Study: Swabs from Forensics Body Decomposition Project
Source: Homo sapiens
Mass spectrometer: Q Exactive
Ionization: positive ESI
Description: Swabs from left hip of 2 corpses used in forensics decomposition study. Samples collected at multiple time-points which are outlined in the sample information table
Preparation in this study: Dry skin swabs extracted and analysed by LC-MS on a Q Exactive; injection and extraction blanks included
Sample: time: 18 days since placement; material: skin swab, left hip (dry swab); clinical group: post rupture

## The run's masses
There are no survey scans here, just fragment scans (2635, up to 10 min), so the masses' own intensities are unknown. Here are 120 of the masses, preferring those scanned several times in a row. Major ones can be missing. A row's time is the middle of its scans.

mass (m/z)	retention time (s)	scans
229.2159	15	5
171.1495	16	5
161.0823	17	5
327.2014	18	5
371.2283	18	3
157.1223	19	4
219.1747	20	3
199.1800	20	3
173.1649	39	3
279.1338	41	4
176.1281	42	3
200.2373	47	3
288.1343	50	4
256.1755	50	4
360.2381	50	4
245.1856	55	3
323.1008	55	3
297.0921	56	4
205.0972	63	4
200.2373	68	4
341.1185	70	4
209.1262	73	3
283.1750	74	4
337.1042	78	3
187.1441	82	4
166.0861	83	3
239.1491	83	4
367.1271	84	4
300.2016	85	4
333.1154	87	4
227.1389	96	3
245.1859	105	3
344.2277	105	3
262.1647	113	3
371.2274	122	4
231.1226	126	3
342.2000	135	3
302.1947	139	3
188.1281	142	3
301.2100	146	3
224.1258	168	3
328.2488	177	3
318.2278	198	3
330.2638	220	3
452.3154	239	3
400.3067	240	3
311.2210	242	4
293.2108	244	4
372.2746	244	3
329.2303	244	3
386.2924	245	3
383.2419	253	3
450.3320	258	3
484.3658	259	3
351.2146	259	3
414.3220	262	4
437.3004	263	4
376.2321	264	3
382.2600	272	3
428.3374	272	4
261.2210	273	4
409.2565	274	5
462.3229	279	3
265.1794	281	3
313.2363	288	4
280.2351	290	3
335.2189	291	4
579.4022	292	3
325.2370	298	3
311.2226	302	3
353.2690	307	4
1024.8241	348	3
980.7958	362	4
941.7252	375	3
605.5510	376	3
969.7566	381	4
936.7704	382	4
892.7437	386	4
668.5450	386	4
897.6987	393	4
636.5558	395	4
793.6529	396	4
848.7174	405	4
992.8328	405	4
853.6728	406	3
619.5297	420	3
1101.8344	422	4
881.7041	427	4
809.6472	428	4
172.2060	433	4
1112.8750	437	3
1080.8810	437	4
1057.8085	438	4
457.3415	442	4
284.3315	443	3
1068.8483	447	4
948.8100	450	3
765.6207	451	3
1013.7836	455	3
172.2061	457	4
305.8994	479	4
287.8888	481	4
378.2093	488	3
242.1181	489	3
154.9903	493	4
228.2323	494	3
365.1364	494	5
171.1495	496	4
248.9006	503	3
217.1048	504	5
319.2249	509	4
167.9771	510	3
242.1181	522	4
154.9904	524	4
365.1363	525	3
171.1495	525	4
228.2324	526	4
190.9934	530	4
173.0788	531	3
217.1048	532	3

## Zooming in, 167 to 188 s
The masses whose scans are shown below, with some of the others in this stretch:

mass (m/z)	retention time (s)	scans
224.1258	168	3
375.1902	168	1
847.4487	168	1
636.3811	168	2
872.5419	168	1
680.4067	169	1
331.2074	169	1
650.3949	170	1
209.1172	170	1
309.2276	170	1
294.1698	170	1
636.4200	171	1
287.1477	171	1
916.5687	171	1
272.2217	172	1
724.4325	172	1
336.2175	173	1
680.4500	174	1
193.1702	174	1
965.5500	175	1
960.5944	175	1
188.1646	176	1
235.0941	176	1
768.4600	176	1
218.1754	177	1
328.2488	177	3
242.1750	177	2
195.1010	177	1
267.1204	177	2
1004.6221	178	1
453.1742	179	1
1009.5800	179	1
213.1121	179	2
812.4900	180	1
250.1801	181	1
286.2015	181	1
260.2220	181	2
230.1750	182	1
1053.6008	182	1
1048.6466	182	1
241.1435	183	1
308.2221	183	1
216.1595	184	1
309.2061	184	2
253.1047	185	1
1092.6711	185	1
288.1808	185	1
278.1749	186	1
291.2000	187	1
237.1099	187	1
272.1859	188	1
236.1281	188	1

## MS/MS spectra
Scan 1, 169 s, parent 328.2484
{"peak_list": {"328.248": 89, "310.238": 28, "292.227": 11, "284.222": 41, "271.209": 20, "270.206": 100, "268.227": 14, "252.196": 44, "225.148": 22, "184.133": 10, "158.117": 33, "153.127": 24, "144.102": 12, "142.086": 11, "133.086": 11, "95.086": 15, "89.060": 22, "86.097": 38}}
Composition C18H34NO4+; not identified further. Estimated probability 0.99.
Peaks: 328.248: C18H34NO4+ precursor; 310.238: C18H32NO3+ loss of H2O; 292.227: C18H30NO2+ loss of 2 H2O; 284.222: C16H30NO3+ loss of C2H4O; 270.206: C15H28NO3+ loss of C3H6O; 268.227: C16H30NO2+ loss of C2H4O2; 252.196: C15H26NO2+ loss of C3H8O2; 225.148: C13H21O3+ loss of C5H13NO; 184.133: C10H18NO2+ loss of C8H16O2; 158.117: C8H16NO2+ loss of C10H18O2; 153.127: C10H17O+ loss of C8H17NO3; 144.102: C7H14NO2+ loss of C11H20O2; 142.086: C7H12NO2+ loss of C11H22O2; 95.086: C7H11+; 86.097: C5H12N+

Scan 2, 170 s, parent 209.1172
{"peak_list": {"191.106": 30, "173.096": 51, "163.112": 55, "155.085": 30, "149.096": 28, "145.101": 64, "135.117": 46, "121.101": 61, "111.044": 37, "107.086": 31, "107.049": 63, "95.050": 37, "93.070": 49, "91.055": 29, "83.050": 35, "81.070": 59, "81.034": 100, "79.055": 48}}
Composition C12H17O3+; not identified further. Estimated probability 1.00.
Peaks: 191.106: C12H15O2+ loss of H2O; 173.096: C12H13O+ loss of 2 H2O; 163.112: C11H15O+ loss of CH2O2; 155.085: C12H11+ loss of 3 H2O; 149.096: C10H13O+ loss of C2H4O2; 145.101: C11H13+ loss of CH2O2 + H2O; 135.117: C10H15+ loss of C2H2O3; 111.044: C6H7O2+ loss of C6H10O; 107.086: C8H11+ loss of C4H6O3; 107.049: C7H7O+ loss of C5H10O2; 95.050: C6H7O+ loss of C6H10O2; 93.070: C7H9+ loss of C5H8O3; 91.055: C7H7+ loss of C5H10O3; 83.050: C5H7O+ loss of C7H10O2; 81.070: C6H9+ loss of C6H8O3; 81.034: C5H5O+ loss of C7H12O2; 79.055: C6H7+ loss of C6H10O3

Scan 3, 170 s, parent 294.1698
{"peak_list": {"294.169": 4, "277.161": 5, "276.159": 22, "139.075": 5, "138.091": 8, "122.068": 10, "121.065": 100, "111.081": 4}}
Composition C16H24NO4+; not identified further. Estimated probability 1.00.
Peaks: 294.169: C16H24NO4+ precursor; 276.159: C16H22NO3+ loss of H2O; 139.075: C8H11O2+ loss of C8H13NO2; 138.091: C8H12NO+ loss of C8H12O3; 121.065: C8H9O+ loss of C8H15NO3

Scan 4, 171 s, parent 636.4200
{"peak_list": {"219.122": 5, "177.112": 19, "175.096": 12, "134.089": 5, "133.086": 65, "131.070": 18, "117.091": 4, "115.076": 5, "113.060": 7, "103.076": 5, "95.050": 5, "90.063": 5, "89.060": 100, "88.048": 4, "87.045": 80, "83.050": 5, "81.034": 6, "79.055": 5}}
Ion C28H62NO14+, likely [M+NH4]+ of C28H58O14; structure open. Estimated probability 0.90. Class: Organooxygen compounds.
Possible structures for C28H58O14 [M+NH4]+ (probability): CCOCCOCCOCCOCCOCCOCCOCCOCCOCCOCCOCCOCCOCCO 0.19; OCCOCCOCCOCCOCCOCCOCCCCOCCOCCOCCOCCOCCOCCO (in silico) 0.13; something else 0.68
Peaks: 177.112: C8H17O4+; 175.096: C8H15O4+; 133.086: C6H13O3+; 131.070: C6H11O3+; 115.076: C6H11O2+; 113.060: C6H9O2+; 103.076: C5H11O2+; 95.050: C6H7O+; 89.060: C4H9O2+; 87.045: C4H7O2+; 83.050: C5H7O+; 81.034: C5H5O+; 79.055: C6H7+

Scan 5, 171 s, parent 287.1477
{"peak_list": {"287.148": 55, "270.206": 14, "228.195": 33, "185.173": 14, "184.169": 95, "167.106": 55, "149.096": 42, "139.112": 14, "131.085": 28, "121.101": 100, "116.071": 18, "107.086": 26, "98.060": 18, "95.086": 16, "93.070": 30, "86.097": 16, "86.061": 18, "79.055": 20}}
Precursor loses C6H12O6 to 107.086. Fragments with one fitting formula: 131.085 C10H11+, 116.071 C5H10NO2+, 107.086 C8H11+, 98.060 C5H8NO+, 95.086 C7H11+, 93.070 C7H9+, 86.097 C5H12N+, 86.061 C4H8NO+, 79.055 C6H7+. No confident formula. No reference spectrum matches.

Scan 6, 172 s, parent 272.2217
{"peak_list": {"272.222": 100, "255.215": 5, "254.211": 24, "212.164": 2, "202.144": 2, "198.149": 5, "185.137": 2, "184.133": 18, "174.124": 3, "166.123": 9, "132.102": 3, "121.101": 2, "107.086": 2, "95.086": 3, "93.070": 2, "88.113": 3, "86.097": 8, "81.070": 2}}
Composition C15H30NO3+; not identified further. Estimated probability 1.00.
Peaks: 272.222: C15H30NO3+ precursor; 254.211: C15H28NO2+ loss of H2O; 212.164: C12H22NO2+ loss of C3H8O; 202.144: C10H20NO3+ loss of C5H10; 198.149: C11H20NO2+ loss of C4H10O; 184.133: C10H18NO2+ loss of C5H12O; 132.102: C6H14NO2+ loss of C9H16O; 107.086: C8H11+; 95.086: C7H11+ loss of C8H19NO3; 93.070: C7H9+; 88.113: C5H14N+ loss of C10H16O3; 86.097: C5H12N+ loss of C10H18O3; 81.070: C6H9+ loss of C9H21NO3

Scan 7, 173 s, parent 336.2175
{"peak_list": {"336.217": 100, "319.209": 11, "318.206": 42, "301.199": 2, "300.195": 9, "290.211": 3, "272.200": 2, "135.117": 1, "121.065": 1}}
Ion C19H30NO4+, likely [M+H]+ of C19H29NO4; structure open. Estimated probability 0.85.
Possible structures for C19H29NO4 [M+H]+ (probability): Cinnabaramide A, CCCCCCC1C(=O)NC2(C(O)C3C=CCCC3)C(=O)OC12C 0.28; something else 0.72
Peaks: 336.217: C19H30NO4+ precursor; 318.206: C19H28NO3+ loss of H2O; 300.195: C19H26NO2+ loss of 2 H2O; 290.211: C18H28NO2+ loss of CH2O2; 272.200: C18H26NO+ loss of CH2O2 + H2O

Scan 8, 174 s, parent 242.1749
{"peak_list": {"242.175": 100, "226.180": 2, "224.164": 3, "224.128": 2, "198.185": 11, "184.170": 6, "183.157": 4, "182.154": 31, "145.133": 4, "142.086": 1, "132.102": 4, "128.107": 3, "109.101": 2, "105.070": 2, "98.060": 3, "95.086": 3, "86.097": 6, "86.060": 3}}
Level 4: C13H23NO3 | [M+H]+.
Peaks: 242.175: C13H24NO3+ precursor; 224.164: C13H22NO2+ loss of H2O; 198.185: C12H24NO+ loss of CO2; 184.170: C11H22NO+ loss of C2H2O2; 182.154: C11H20NO+ loss of C2H4O2; 142.086: C7H12NO2+ loss of C6H12O; 132.102: C6H14NO2+ loss of C7H10O; 128.107: C7H14NO+ loss of C6H10O2; 109.101: C8H13+ loss of C5H11NO3; 105.070: C8H9+; 98.060: C5H8NO+ loss of C8H16O2; 95.086: C7H11+ loss of C6H13NO3; 86.097: C5H12N+ loss of C8H12O3; 86.060: C4H8NO+ loss of C9H16O2

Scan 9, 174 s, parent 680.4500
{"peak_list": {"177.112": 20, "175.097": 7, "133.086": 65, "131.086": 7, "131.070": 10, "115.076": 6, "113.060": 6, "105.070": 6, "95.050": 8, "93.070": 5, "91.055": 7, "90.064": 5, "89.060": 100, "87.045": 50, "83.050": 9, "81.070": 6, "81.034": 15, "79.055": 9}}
Tentative formulas, best first: C34H67NO10P+ 0.53. Assuming C34H67NO10P+: peaks explained: 175.097 C8H15O4+, 131.086 C10H11+, 131.070 C6H11O3+, 115.076 C6H11O2+, 113.060 C6H9O2+, 105.070 C8H9+, 95.050 C6H7O+, 93.070 C7H9+, 91.055 C7H7+, 87.045 C4H7O2+, 83.050 C5H7O+, 81.070 C6H9+, 81.034 C5H5O+, 79.055 C6H7+. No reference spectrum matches.

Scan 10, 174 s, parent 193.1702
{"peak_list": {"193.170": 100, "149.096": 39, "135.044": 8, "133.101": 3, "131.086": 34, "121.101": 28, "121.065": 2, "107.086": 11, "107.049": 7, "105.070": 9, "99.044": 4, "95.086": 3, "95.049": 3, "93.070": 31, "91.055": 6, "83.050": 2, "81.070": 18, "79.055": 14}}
Ion formula probably C12H21N2+. Estimated probability 0.61.
Peaks: 193.170: C12H21N2+ precursor; 133.101: C10H13+ loss of C2H8N2; 107.086: C8H11+ loss of C4H10N2; 105.070: C8H9+ loss of C4H12N2; 95.086: C7H11+ loss of C5H10N2; 93.070: C7H9+ loss of C5H12N2; 91.055: C7H7+ loss of C5H14N2; 81.070: C6H9+ loss of C6H12N2; 79.055: C6H7+ loss of C6H14N2

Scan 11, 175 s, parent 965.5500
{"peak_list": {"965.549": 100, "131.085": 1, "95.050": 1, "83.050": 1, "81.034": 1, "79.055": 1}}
Likely OCCOCCOCCOCCOCCOCCOCCOCCOCCOCCOCCOCCOCCOCCOCCOCCOCCOCCOCCOCCOCCO (C42H86O22, [M+Na]+). Estimated probability 0.72. Class: Organooxygen compounds. Another ion of the same compound would help confirm this.
Peaks: 965.549: C42H86NaO22+ precursor; 131.085: C10H11+; 95.050: C6H7O+; 83.050: C5H7O+; 81.034: C5H5O+; 79.055: C6H7+

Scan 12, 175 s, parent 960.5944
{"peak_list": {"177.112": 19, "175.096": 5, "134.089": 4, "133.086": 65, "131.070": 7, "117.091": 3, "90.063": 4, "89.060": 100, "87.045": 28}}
Comes out with scan 11, and together they fit one molecule, C42H86O22, as [M+Na]+ there and [M+NH4]+ here. Likely OCCOCCOCCOCCOCCOCCOCCOCCOCCOCCOCCOCCOCCOCCOCCOCCOCCOCCOCCOCCOCCO (C42H86O22, [M+NH4]+). Estimated probability 0.77. Class: Organooxygen compounds.
Possible structures for C42H86O22 [M+NH4]+ (probability): OCCOCCOCCOCCOCCOCCOCCOCCOCCOCCOCCOCCOCCOCCOCCOCCOCCOCCOCCOCCOCCO 0.77; something else 0.23
Peaks: 177.112: C8H17O4+ (*CCOCCOCCOCCO); 175.096: C8H15O4+; 133.086: C6H13O3+ (*CCOCCOCCO); 131.070: C6H11O3+; 89.060: C4H9O2+ (*CCOCCO); 87.045: C4H7O2+

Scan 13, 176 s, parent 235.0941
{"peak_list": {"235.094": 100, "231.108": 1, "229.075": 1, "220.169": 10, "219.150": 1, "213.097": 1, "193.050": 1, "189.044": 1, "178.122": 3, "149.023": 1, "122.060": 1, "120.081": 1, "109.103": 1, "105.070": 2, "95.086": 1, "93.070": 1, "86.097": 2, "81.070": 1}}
Fragments with one fitting formula: 105.070 C8H9+, 95.086 C7H11+, 93.070 C7H9+, 86.097 C5H12N+, 81.070 C6H9+. No confident formula. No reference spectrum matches.

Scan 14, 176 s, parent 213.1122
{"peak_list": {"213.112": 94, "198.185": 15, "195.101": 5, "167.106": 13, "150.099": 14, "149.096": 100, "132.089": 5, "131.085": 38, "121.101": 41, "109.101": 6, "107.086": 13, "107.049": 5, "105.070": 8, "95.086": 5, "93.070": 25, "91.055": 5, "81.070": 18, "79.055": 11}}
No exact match. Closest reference: Piliformic-acid, CCCCCC=C(C(=O)O)C(C)C(=O)O ([M+H]+ 215.1278), shifted by -2.0157 (-H2). 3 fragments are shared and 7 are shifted. That gives C11H16O4 ([M+H]+). The link is tentative.
Peaks: 213.112: C11H17O4+ precursor; 149.096: C10H13O+ loss of CH2O2 + H2O; 131.085: C10H11+; 107.086: C8H11+ loss of C3H6O4; 107.049: C7H7O+ loss of C4H10O3; 105.070: C8H9+ loss of C3H8O4; 95.086: C7H11+ loss of C4H6O4; 93.070: C7H9+ loss of C4H8O4

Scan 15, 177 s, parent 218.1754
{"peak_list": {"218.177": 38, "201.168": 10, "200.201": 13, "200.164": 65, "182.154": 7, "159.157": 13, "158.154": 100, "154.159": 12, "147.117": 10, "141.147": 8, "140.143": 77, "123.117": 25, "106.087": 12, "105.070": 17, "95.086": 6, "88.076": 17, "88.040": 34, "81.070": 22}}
Composition C11H24NO3+; not identified further. Estimated probability 1.00.
Peaks: 218.177: C11H24NO3+ precursor; 200.164: C11H22NO2+ loss of H2O; 182.154: C11H20NO+ loss of 2 H2O; 158.154: C9H20NO+ loss of C2H4O2; 154.159: C10H20N+ loss of CH2O2 + H2O; 147.117: C11H15+; 140.143: C9H18N+ loss of C2H6O3; 123.117: C9H15+; 106.087: C4H12NO2+ loss of C7H12O; 105.070: C8H9+; 95.086: C7H11+; 88.076: C4H10NO+ loss of C7H14O2; 88.040: C3H6NO2+ loss of C8H18O; 81.070: C6H9+

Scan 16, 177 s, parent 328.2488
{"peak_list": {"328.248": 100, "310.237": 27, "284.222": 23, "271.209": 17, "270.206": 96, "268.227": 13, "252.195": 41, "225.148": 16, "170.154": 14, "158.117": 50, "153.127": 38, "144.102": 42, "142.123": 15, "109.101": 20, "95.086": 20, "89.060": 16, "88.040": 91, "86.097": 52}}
Composition C18H34NO4+; not identified further. Estimated probability 0.99.
Peaks: 328.248: C18H34NO4+ precursor; 310.237: C18H32NO3+ loss of H2O; 284.222: C16H30NO3+ loss of C2H4O; 270.206: C15H28NO3+ loss of C3H6O; 268.227: C16H30NO2+ loss of C2H4O2; 252.195: C15H26NO2+ loss of C3H8O2; 225.148: C13H21O3+ loss of C5H13NO; 170.154: C10H20NO+ loss of C8H14O3; 158.117: C8H16NO2+ loss of C10H18O2; 153.127: C10H17O+ loss of C8H17NO3; 144.102: C7H14NO2+ loss of C11H20O2; 142.123: C8H16NO+ loss of C10H18O3; 109.101: C8H13+; 95.086: C7H11+; 88.040: C3H6NO2+; 86.097: C5H12N+

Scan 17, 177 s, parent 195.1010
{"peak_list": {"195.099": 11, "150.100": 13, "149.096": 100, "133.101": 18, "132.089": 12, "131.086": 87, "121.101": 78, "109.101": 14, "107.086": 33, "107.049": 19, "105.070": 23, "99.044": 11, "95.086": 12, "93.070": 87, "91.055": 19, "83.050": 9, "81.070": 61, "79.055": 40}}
Elutes with scan 14, and together they fit one molecule, C11H16O4, as [M+H]+ there and [M+H-H2O]+ here. So this ion is probably C11H15O3+.
Peaks: 149.096: C10H13O+ loss of CH2O2; 133.101: C10H13+ loss of CH2O3; 131.086: C10H11+ loss of CH2O2 + H2O; 109.101: C8H13+ loss of C3H2O3; 107.086: C8H11+ loss of C3H4O3; 107.049: C7H7O+ loss of C4H8O2; 105.070: C8H9+ loss of C3H6O3; 99.044: C5H7O2+ loss of C6H8O; 95.086: C7H11+ loss of C4H4O3; 93.070: C7H9+ loss of C4H6O3; 91.055: C7H7+ loss of C4H8O3; 83.050: C5H7O+ loss of C6H8O2; 81.070: C6H9+ loss of C5H6O3; 79.055: C6H7+ loss of C5H8O3

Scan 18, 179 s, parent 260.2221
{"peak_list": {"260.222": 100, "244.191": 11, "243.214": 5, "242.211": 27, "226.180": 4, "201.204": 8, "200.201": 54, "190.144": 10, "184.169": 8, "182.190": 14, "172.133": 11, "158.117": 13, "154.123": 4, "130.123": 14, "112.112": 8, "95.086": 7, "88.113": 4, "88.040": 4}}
Ion C14H30NO3+, likely [M+H]+ of C14H29NO3; structure open. Estimated probability 0.95.
Peaks: 260.222: C14H30NO3+ precursor; 244.191: C13H26NO3+ loss of CH4; 242.211: C14H28NO2+ loss of H2O; 226.180: C13H24NO2+; 200.201: C12H26NO+ loss of C2H4O2; 190.144: C9H20NO3+ loss of C5H10; 184.169: C11H22NO+ loss of C3H8O2; 182.190: C12H24N+ loss of C2H6O3; 172.133: C9H18NO2+ loss of C5H12O; 158.117: C8H16NO2+ loss of C6H14O; 130.123: C7H16NO+ loss of C7H14O2; 112.112: C7H14N+ loss of C7H16O3; 95.086: C7H11+; 88.113: C5H14N+ loss of C9H16O3; 88.040: C3H6NO2+ loss of C11H24O

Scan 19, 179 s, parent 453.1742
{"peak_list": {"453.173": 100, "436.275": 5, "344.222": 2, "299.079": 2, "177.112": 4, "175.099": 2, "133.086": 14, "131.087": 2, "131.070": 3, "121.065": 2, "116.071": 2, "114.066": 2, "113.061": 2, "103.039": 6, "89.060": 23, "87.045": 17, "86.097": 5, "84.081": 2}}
Fragments with one fitting formula: 133.086 C6H13O3+, 131.070 C6H11O3+, 121.065 C8H9O+, 116.071 C5H10NO2+, 114.066 C4H8N3O+, 103.039 C4H7O3+, 89.060 C4H9O2+, 87.045 C4H7O2+, 86.097 C5H12N+, 84.081 C5H10N+. No confident formula. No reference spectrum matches.

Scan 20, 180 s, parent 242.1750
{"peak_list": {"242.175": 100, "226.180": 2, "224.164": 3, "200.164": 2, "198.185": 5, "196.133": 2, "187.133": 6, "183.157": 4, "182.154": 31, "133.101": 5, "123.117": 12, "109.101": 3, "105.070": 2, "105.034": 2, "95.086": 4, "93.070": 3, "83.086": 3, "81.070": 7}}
Ion formula probably C13H24NO3+. Estimated probability 0.66.
Peaks: 242.175: C13H24NO3+ precursor; 224.164: C13H22NO2+ loss of H2O; 200.164: C11H22NO2+ loss of C2H2O; 198.185: C12H24NO+ loss of CO2; 196.133: C11H18NO2+ loss of C2H6O; 187.133: C10H19O3+ loss of C3H5N; 182.154: C11H20NO+ loss of C2H4O2; 133.101: C10H13+; 123.117: C9H15+ loss of C4H9NO3; 109.101: C8H13+ loss of C5H11NO3; 105.070: C8H9+; 105.034: C7H5O+; 95.086: C7H11+ loss of C6H13NO3; 93.070: C7H9+ loss of C6H15NO3; 83.086: C6H11+ loss of C7H13NO3; 81.070: C6H9+ loss of C7H15NO3

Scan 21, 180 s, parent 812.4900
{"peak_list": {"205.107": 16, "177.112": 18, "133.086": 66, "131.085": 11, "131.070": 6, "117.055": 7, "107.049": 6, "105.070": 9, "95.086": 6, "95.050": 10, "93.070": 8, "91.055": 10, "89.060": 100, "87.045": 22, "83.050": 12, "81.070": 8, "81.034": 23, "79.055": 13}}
Fragments with one fitting formula: 131.085 C10H11+, 131.070 C6H11O3+, 117.055 C5H9O3+, 107.049 C7H7O+, 105.070 C8H9+, 95.086 C7H11+, 95.050 C6H7O+, 93.070 C7H9+, 91.055 C7H7+, 89.060 C4H9O2+, 87.045 C4H7O2+, 83.050 C5H7O+, 81.070 C6H9+, 81.034 C5H5O+, 79.055 C6H7+. No confident formula. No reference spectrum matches.

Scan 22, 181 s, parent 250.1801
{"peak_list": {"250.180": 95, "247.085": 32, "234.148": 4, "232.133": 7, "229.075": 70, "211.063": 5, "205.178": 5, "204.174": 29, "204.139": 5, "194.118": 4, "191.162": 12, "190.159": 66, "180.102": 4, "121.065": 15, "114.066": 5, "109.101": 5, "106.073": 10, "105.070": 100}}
Ion C15H24NO2+, likely [M+H]+ of C15H23NO2; structure open. Estimated probability 0.92.
Possible structures for C15H23NO2 [M+H]+ (probability): methyl 4-methyl-2-(2-phenylethylamino)pentanoate, COC(=O)C(CC(C)C)NCCc1ccccc1 0.14; something else 0.86
Peaks: 250.180: C15H24NO2+ precursor; 204.174: C14H22N+ loss of CH2O2; 204.139: C13H18NO+ loss of C2H6O; 194.118: C11H16NO2+ loss of C4H8; 190.159: C13H20N+ loss of C2H4O2; 121.065: C8H9O+ loss of C7H15NO; 109.101: C8H13+ loss of C7H11NO2; 105.070: C8H9+ loss of C7H15NO2

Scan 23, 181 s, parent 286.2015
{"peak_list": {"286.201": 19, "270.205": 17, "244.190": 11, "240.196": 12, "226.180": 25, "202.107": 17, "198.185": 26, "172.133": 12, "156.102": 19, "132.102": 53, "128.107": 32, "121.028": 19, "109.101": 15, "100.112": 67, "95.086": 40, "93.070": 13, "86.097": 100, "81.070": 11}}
Composition C15H28NO4+; not identified further. Estimated probability 0.97. Class: Carboxylic acids and derivatives.
Peaks: 286.201: C15H28NO4+ precursor; 244.190: C13H26NO3+ loss of C2H2O; 240.196: C14H26NO2+ loss of CH2O2; 226.180: C13H24NO2+ loss of C2H4O2; 202.107: C9H16NO4+ loss of C6H12; 198.185: C12H24NO+ loss of C3H4O3; 172.133: C9H18NO2+ loss of C6H10O2; 156.102: C8H14NO2+ loss of C7H14O2; 132.102: C6H14NO2+ loss of C9H14O2; 128.107: C7H14NO+ loss of C8H14O3; 121.028: C7H5O2+; 109.101: C8H13+ loss of C7H15NO4; 100.112: C6H14N+ loss of C9H14O4; 95.086: C7H11+ loss of C8H17NO4; 93.070: C7H9+ loss of C8H19NO4; 86.097: C5H12N+; 81.070: C6H9+

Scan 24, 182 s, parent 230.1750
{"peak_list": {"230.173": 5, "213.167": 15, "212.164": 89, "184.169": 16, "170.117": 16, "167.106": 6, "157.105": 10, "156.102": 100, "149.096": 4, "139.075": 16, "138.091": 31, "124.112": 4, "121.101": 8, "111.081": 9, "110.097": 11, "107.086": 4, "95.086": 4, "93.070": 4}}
Ion C12H24NO3+, likely [M+H]+ of C12H23NO3; structure open. Estimated probability 0.99.
Possible structures for C12H23NO3 [M+H]+ (probability): 8-(butylamino)-8-oxooctanoic acid, CCCCNC(=O)CCCCCCC(=O)O 0.21; CC(C)CNC(=O)CCCCCCC(=O)O (in silico) 0.13; something else 0.66
Peaks: 230.173: C12H24NO3+ precursor; 212.164: C12H22NO2+ loss of H2O; 184.169: C11H22NO+ loss of CH2O2; 170.117: C9H16NO2+ loss of C3H8O; 167.106: C10H15O2+; 156.102: C8H14NO2+ loss of C4H10O; 111.081: C7H11O+ loss of C5H13NO2; 110.097: C7H12N+ loss of C5H12O3

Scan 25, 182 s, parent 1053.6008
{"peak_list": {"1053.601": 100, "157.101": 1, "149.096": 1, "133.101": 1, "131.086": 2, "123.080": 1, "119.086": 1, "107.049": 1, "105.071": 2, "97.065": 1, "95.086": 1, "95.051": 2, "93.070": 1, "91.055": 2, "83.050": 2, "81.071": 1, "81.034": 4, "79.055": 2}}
Tentatively OCCOCCOCCOCCOCCOCCOCCOCCOCCOCCOCCOCCOCCOCCOCCOCCOCCOCCOCCOCCOCCOCCOCCO (C46H94O24, [M+Na]+). Another ion of the same compound would help confirm this. Estimated probability 0.56.
Peaks: 1053.601: C46H94NaO24+ precursor; 157.101: C12H13+; 149.096: C10H13O+; 133.101: C10H13+; 131.086: C10H11+; 123.080: C8H11O+; 119.086: C9H11+; 107.049: C7H7O+; 97.065: C6H9O+; 95.086: C7H11+; 93.070: C7H9+; 91.055: C7H7+; 83.050: C5H7O+; 81.034: C5H5O+; 79.055: C6H7+

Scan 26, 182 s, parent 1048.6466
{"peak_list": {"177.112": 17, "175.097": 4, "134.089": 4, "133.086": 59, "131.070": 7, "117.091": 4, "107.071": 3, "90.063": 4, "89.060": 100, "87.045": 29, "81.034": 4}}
Elutes with scan 25, and together they fit one molecule, C46H94O24, as [M+Na]+ there and [M+NH4]+ here. Tentatively OCCOCCOCCOCCOCCOCCOCCOCCOCCOCCOCCOCCOCCOCCOCCOCCOCCOCCOCCOCCOCCOCCOCCO (C46H94O24, [M+NH4]+). A better scan would help confirm this. Estimated probability 0.56.
Possible structures for C46H94O24 [M+NH4]+ (probability): OCCOCCOCCOCCOCCOCCOCCOCCOCCOCCOCCOCCOCCOCCOCCOCCOCCOCCOCCOCCOCCOCCOCCO 0.56; something else 0.44
Peaks: 177.112: C8H17O4+; 175.097: C8H15O4+; 133.086: C6H13O3+; 131.070: C6H11O3+; 89.060: C4H9O2+; 87.045: C4H7O2+

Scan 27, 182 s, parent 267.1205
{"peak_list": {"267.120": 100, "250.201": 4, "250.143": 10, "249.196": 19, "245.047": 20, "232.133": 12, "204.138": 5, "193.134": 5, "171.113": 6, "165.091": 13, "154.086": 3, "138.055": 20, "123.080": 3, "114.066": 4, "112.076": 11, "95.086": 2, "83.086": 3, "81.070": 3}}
Ion formula probably C12H20NaO5+. Another ion of the same compound would help confirm this.

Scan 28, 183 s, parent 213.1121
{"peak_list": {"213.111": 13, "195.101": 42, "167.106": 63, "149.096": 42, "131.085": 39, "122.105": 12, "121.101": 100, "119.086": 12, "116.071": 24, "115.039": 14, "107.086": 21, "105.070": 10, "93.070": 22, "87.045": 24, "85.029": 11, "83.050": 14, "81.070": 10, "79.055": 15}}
Composition C11H17O4+; not identified further. Estimated probability 1.00.
Peaks: 213.111: C11H17O4+ precursor; 195.101: C11H15O3+ loss of H2O; 167.106: C10H15O2+ loss of CH2O2; 149.096: C10H13O+ loss of CH2O2 + H2O; 131.085: C10H11+; 119.086: C9H11+ loss of C2H6O4; 115.039: C5H7O3+ loss of C6H10O; 107.086: C8H11+ loss of C3H6O4; 105.070: C8H9+ loss of C3H8O4; 93.070: C7H9+ loss of C4H8O4; 87.045: C4H7O2+ loss of C7H10O2; 85.029: C4H5O2+ loss of C7H12O2; 83.050: C5H7O+ loss of C6H10O3; 81.070: C6H9+ loss of C5H8O4; 79.055: C6H7+ loss of C5H10O4

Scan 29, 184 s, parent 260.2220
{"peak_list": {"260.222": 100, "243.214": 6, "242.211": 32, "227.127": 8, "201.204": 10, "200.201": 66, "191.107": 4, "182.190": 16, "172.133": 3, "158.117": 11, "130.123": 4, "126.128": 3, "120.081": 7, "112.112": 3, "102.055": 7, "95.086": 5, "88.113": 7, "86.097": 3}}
Ion C14H30NO3+, likely [M+H]+ of C14H29NO3; structure open. Estimated probability 0.98.
Peaks: 260.222: C14H30NO3+ precursor; 242.211: C14H28NO2+ loss of H2O; 200.201: C12H26NO+ loss of C2H4O2; 182.190: C12H24N+ loss of C2H6O3; 172.133: C9H18NO2+ loss of C5H12O; 158.117: C8H16NO2+ loss of C6H14O; 130.123: C7H16NO+ loss of C7H14O2; 126.128: C8H16N+ loss of C6H14O3; 120.081: C8H10N+; 112.112: C7H14N+ loss of C7H16O3; 102.055: C4H8NO2+ loss of C10H22O; 95.086: C7H11+; 88.113: C5H14N+ loss of C9H16O3; 86.097: C5H12N+ loss of C9H18O3

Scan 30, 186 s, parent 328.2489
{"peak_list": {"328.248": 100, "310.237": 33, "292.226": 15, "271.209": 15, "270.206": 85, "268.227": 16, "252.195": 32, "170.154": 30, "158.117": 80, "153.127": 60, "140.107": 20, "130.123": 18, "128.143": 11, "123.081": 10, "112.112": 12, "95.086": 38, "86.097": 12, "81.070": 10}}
Composition C18H34NO4+; not identified further. Estimated probability 0.99.
Peaks: 328.248: C18H34NO4+ precursor; 310.237: C18H32NO3+ loss of H2O; 292.226: C18H30NO2+ loss of 2 H2O; 270.206: C15H28NO3+ loss of C3H6O; 268.227: C16H30NO2+ loss of C2H4O2; 252.195: C15H26NO2+ loss of C3H8O2; 170.154: C10H20NO+ loss of C8H14O3; 158.117: C8H16NO2+ loss of C10H18O2; 153.127: C10H17O+ loss of C8H17NO3; 140.107: C8H14NO+ loss of C10H20O3; 130.123: C7H16NO+ loss of C11H18O3; 128.143: C8H18N+; 123.081: C8H11O+; 112.112: C7H14N+; 95.086: C7H11+; 86.097: C5H12N+; 81.070: C6H9+

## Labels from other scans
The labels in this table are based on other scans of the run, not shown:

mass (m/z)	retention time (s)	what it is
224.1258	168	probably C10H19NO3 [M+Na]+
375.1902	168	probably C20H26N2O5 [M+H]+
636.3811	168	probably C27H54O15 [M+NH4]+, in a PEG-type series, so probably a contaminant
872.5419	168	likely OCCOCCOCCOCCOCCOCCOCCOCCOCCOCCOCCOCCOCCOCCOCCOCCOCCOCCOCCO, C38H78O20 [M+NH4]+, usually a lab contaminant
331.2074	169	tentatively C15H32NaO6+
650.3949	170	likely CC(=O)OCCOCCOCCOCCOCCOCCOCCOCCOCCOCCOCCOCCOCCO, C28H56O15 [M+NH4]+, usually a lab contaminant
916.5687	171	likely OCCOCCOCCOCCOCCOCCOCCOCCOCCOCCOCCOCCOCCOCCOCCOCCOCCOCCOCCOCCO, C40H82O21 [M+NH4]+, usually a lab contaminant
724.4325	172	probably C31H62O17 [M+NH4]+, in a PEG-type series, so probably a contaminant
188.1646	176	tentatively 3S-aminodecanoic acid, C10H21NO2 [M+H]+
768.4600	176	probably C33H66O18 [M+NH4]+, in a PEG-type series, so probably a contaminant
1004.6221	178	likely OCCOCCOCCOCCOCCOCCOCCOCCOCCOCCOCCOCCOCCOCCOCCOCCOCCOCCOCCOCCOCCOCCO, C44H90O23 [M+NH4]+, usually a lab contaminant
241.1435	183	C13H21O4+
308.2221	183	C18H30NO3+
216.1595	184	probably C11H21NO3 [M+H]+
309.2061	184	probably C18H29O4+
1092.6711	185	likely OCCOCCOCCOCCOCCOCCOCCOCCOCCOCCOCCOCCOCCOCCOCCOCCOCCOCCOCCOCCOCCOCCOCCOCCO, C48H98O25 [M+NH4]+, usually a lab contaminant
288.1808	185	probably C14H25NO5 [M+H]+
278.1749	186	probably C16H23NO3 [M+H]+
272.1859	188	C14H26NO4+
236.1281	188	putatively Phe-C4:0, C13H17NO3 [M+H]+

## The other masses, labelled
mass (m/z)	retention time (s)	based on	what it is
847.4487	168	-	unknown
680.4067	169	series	probably an ethoxylated polymer, in a series 44.026 Da apart in neutral mass
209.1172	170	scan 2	C12H17O3+
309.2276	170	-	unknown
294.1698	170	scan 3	C16H24NO4+
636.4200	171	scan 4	probably C28H58O14 [M+NH4]+
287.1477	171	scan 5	unknown
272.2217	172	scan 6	C15H30NO3+
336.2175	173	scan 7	probably C19H29NO4 [M+H]+
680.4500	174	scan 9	unknown
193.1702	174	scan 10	tentatively C12H21N2+
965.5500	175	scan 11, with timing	probably [M+Na]+ of the molecule that gives 960.5944 (C42H86O22), usually a lab contaminant
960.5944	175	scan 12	likely OCCOCCOCCOCCOCCOCCOCCOCCOCCOCCOCCOCCOCCOCCOCCOCCOCCOCCOCCOCCOCCO, C42H86O22 [M+NH4]+, usually a lab contaminant
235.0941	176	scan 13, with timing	probably [M+Na]+ of the molecule that gives 213.1121 (C11H16O4)
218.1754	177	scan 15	C11H24NO3+
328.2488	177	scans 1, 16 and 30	C18H34NO4+
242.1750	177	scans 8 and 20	probably C13H23NO3 [M+H]+
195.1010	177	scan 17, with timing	probably [M+H-H2O]+ of the molecule that gives 213.1121 (C11H16O4)
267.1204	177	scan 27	tentatively C12H20NaO5+
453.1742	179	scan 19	unknown
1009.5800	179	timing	probably [M+Na]+ of the molecule that gives 1004.6221 (C44H90O23), usually a lab contaminant
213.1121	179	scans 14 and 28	probably C11H16O4 [M+H]+
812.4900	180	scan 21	unknown
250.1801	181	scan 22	probably C15H23NO2 [M+H]+
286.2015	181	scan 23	C15H28NO4+
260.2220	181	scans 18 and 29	probably C14H29NO3 [M+H]+
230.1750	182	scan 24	probably C12H23NO3 [M+H]+
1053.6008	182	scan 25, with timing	probably [M+Na]+ of the molecule that gives 1048.6466 (C46H94O24), usually a lab contaminant
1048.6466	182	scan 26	tentatively OCCOCCOCCOCCOCCOCCOCCOCCOCCOCCOCCOCCOCCOCCOCCOCCOCCOCCOCCOCCOCCOCCOCCO, C46H94O24 [M+NH4]+, usually a lab contaminant
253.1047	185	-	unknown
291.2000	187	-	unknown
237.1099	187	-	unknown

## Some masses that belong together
- At 175 s, 2 masses probably come from one molecule, likely OCCOCCOCCOCCOCCOCCOCCOCCOCCOCCOCCOCCOCCOCCOCCOCCOCCOCCOCCOCCOCCO (C42H86O22), usually a lab contaminant: 960.5944 [M+NH4]+ and 965.5500 [M+Na]+.
- At 178 s, 2 masses probably come from one molecule, likely OCCOCCOCCOCCOCCOCCOCCOCCOCCOCCOCCOCCOCCOCCOCCOCCOCCOCCOCCOCCOCCOCCO (C44H90O23), usually a lab contaminant: 1004.6221 [M+NH4]+ and 1009.5800 [M+Na]+.
- At 179 s, 3 masses probably come from one molecule, C11H16O4: 213.1121 [M+H]+, 235.0941 [M+Na]+ and 195.1010 [M+H-H2O]+.
- At 182 s, 2 masses probably come from one molecule, tentatively OCCOCCOCCOCCOCCOCCOCCOCCOCCOCCOCCOCCOCCOCCOCCOCCOCCOCCOCCOCCOCCOCCOCCO (C46H94O24), usually a lab contaminant: 1048.6466 [M+NH4]+ and 1053.6008 [M+Na]+.